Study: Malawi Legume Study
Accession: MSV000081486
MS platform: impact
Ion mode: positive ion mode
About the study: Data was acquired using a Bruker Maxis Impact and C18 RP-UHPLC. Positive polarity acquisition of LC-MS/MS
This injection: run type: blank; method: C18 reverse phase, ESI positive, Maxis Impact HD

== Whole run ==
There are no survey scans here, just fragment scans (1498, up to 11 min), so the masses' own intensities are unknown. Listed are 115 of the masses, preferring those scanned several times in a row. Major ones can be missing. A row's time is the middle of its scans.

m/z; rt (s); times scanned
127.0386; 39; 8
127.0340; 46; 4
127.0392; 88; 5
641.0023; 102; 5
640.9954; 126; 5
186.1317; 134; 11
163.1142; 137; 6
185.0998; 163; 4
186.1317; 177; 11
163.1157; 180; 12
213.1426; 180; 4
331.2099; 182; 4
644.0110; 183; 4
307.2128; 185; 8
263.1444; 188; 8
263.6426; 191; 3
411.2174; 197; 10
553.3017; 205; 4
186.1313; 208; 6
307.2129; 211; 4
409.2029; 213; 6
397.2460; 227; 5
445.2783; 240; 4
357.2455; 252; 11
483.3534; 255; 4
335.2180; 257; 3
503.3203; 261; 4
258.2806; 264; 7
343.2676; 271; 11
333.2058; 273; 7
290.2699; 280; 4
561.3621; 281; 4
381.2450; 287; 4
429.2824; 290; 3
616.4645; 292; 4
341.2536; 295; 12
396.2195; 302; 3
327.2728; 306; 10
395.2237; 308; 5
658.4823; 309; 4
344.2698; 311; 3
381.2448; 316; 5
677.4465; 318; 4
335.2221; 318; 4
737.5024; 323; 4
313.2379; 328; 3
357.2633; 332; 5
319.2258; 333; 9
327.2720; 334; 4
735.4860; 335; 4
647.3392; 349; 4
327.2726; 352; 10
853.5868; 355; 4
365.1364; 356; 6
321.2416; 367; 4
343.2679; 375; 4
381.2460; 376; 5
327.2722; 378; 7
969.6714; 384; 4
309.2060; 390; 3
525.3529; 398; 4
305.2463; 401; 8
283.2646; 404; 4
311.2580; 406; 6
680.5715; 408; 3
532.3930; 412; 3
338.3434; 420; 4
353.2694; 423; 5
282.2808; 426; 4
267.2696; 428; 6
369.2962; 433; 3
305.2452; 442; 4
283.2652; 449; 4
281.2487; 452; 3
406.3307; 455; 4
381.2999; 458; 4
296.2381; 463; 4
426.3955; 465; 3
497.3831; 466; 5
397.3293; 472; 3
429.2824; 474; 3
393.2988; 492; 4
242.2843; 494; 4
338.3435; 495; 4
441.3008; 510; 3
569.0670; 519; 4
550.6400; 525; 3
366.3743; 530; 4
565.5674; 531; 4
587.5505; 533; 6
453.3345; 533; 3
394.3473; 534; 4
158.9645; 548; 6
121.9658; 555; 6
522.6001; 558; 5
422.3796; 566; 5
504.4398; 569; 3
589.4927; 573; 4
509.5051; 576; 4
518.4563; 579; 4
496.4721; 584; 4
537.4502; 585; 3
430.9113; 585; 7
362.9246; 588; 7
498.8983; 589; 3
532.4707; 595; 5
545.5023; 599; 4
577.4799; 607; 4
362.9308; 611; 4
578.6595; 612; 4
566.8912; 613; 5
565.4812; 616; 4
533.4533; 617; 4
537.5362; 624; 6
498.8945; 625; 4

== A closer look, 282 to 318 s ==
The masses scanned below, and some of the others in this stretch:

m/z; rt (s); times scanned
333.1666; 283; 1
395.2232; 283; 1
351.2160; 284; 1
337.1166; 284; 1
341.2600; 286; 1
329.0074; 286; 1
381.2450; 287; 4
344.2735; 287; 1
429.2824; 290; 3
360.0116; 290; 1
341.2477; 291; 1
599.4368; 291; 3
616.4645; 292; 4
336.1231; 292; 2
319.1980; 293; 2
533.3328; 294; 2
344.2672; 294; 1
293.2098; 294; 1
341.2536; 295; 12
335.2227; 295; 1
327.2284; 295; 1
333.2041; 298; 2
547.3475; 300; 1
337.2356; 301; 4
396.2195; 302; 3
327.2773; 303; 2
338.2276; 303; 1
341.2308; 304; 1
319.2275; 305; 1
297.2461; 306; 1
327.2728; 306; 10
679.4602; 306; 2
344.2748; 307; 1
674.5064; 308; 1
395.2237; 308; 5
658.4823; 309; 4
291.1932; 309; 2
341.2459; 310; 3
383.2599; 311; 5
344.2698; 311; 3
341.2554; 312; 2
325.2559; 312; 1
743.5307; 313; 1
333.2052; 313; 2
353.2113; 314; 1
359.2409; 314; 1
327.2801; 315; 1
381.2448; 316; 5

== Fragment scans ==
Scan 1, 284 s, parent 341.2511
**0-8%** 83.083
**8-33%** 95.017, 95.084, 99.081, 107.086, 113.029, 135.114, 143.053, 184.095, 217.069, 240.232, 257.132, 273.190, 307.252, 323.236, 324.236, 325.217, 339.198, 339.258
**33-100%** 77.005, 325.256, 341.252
Ion formula probably C20H37O2S+. This scan alone may not settle the call.

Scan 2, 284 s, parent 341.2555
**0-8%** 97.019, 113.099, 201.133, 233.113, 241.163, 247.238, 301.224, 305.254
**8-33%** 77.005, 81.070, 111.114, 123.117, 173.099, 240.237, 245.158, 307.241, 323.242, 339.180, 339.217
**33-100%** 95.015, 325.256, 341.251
Low-mass fragments fit 123.117 C9H15+, 81.070 C6H9+. No formula scored well. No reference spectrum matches.

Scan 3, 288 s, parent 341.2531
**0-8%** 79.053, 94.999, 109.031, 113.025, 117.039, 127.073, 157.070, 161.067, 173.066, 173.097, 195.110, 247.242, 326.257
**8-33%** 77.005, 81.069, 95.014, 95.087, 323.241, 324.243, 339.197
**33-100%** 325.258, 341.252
Ion formula probably C20H37O2S+. This scan alone may not settle the call.

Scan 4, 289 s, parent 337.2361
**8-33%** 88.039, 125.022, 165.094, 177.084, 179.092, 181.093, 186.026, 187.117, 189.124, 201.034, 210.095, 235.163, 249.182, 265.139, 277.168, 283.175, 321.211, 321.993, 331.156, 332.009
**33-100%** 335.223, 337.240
Ion formula probably C20H33O4+. This scan alone may not settle the call.

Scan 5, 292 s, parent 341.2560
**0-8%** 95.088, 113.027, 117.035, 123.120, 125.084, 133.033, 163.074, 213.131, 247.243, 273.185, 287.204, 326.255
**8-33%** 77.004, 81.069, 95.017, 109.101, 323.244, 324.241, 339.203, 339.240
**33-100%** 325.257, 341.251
Neutral losses: H2O to 323.244. Low-mass fragments fit 109.101 C8H13+. No formula scored well. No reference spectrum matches.

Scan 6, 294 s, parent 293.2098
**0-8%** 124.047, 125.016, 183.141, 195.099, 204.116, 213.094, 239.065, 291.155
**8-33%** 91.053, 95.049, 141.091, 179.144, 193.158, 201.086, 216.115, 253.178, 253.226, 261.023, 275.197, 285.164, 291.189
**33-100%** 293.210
Ion formula probably C16H30NaO3+. Another ion of the same compound would help confirm this.

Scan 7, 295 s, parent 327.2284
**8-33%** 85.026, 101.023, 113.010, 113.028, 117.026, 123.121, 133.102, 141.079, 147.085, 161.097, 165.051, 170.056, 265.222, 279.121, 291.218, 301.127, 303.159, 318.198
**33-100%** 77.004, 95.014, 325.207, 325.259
Low-mass fragments fit 133.102 C10H13+, 101.023 C4H5O3+. No formula scored well. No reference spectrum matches.

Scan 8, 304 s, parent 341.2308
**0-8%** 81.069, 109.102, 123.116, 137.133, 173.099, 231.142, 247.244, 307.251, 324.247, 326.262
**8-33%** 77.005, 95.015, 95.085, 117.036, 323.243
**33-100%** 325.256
Low-mass fragments fit 109.102 C8H13+, 95.085 C7H11+. No formula scored well. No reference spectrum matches.

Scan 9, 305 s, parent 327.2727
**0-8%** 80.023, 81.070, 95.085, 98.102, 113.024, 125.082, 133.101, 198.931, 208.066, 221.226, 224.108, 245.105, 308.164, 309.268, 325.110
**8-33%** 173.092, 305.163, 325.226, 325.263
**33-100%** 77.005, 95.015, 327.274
Low-mass fragments fit 113.024 C5H5O3+, 81.070 C6H9+. No formula scored well. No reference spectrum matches.

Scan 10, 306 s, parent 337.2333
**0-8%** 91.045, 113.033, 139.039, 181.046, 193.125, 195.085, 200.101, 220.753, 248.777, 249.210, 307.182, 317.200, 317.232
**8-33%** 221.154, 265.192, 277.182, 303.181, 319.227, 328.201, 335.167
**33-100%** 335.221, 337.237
Ion formula probably C18H34NaO4+. Another ion of the same compound would help confirm this.

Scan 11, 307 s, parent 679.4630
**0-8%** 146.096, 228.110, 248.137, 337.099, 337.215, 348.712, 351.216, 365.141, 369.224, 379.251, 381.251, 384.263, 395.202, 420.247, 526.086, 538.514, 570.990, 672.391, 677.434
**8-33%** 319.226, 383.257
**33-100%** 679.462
Ion formula probably C33H68NaO12+. Another ion of the same compound would help confirm this.

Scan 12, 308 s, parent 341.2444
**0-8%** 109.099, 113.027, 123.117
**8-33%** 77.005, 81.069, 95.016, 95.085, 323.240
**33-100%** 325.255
Ion formula probably C21H34NaO2+. Another ion of the same compound would help confirm this. Some main peaks are unassigned, so the spectrum may be mixed.

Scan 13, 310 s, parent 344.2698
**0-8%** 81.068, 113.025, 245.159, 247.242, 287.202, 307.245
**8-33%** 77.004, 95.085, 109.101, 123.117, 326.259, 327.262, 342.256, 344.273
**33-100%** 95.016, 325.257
Ion formula probably C19H35N3NaO+. Another ion of the same compound would help confirm this. Some main peaks are unassigned, so the spectrum may be mixed.

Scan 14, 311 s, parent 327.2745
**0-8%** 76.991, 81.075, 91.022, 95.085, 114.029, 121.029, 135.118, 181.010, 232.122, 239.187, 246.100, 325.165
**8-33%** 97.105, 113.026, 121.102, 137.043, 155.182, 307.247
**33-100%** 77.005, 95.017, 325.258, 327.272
Low-mass fragments fit 121.102 C9H13+. No formula scored well. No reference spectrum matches.

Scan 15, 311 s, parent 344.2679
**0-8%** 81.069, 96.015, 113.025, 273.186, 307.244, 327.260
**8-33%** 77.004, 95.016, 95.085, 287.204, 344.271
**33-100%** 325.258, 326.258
Ion formula probably C19H35N3NaO+. Another ion of the same compound would help confirm this. Some main peaks are unassigned, so the spectrum may be mixed.

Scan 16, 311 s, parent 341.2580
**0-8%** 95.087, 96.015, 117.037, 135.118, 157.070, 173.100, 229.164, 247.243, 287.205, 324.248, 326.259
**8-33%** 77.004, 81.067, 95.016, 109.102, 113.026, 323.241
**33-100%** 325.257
Low-mass fragments fit 109.102 C8H13+, 95.087 C7H11+. No formula scored well. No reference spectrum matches.

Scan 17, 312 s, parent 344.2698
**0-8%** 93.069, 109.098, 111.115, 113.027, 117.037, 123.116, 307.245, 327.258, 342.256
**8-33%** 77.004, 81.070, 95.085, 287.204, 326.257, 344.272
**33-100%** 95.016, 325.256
Low-mass fragments fit 95.085 C7H11+, 81.070 C6H9+. No formula scored well. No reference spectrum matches.

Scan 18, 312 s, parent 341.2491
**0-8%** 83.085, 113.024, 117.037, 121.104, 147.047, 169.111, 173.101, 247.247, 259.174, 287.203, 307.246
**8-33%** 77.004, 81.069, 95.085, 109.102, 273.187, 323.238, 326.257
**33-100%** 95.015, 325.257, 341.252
Ion C20H37O2S+, likely [M+H]+ of C20H36O2S; structure open.

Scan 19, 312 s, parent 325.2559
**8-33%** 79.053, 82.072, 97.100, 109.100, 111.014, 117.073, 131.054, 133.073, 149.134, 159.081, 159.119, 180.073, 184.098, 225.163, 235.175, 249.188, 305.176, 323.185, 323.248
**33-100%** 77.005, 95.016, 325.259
No formula scored well. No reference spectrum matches.

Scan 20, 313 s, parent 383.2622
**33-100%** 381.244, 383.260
Formula candidates: C22H39O3S+ 0.31. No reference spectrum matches.

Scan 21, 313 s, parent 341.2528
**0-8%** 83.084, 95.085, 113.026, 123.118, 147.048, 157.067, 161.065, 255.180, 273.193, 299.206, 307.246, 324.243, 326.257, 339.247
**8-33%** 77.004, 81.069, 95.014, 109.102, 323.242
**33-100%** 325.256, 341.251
Ion C20H37O2S+, likely [M+H]+ of C20H36O2S; structure open.

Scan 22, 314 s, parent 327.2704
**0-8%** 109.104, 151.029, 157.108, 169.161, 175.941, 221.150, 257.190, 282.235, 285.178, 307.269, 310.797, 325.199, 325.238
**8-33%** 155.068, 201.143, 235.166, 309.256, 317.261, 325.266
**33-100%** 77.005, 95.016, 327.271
No formula scored well. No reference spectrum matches.

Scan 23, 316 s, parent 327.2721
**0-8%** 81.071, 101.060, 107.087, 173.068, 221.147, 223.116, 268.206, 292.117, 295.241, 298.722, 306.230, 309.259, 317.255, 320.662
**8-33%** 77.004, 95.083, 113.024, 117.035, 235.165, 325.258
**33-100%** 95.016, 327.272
Low-mass fragments fit 113.024 C5H5O3+, 101.060 C5H9O2+, 81.071 C6H9+. No formula scored well. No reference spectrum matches.

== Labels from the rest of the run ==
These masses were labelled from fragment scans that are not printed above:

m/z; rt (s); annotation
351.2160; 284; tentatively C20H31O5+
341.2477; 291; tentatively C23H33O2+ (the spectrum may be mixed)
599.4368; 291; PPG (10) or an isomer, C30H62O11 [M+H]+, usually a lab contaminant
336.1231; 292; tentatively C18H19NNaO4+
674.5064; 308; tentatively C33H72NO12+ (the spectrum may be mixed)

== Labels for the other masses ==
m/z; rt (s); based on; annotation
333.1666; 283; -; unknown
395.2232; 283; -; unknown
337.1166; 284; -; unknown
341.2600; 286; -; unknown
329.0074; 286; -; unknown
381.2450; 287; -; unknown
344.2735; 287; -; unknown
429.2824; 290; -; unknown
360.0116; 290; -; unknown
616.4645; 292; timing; probably [M+NH4]+ of the molecule that gives 599.4368 (PPG (10) or an isomer), usually a lab contaminant
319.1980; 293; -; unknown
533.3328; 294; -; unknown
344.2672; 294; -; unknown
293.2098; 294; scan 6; tentatively C16H30NaO3+
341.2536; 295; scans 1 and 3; tentatively C20H37O2S+
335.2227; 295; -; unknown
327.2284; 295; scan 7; unknown
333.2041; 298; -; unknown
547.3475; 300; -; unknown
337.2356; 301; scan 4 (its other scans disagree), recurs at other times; tentatively C20H33O4+ (perhaps background, or a peak's tail)
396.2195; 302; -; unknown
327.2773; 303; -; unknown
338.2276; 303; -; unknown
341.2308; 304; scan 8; unknown
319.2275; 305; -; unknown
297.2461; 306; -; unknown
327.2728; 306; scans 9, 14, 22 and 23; unknown
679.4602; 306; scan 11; tentatively C33H68NaO12+
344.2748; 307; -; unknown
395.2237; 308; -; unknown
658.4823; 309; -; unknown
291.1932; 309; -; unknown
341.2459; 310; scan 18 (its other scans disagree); probably C20H36O2S [M+H]+
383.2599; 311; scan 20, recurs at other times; unknown (perhaps background, or a peak's tail)
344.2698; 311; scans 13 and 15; tentatively C19H35N3NaO+ (the spectrum may be mixed)
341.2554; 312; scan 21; probably C20H36O2S [M+H]+
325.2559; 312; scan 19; unknown
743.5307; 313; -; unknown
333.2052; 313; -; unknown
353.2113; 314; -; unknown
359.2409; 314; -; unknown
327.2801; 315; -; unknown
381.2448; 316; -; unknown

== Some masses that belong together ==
- At 291 s, 2 masses probably come from one molecule, PPG (10) or an isomer (C30H62O11), usually a lab contaminant: 599.4368 [M+H]+ and 616.4645 [M+NH4]+.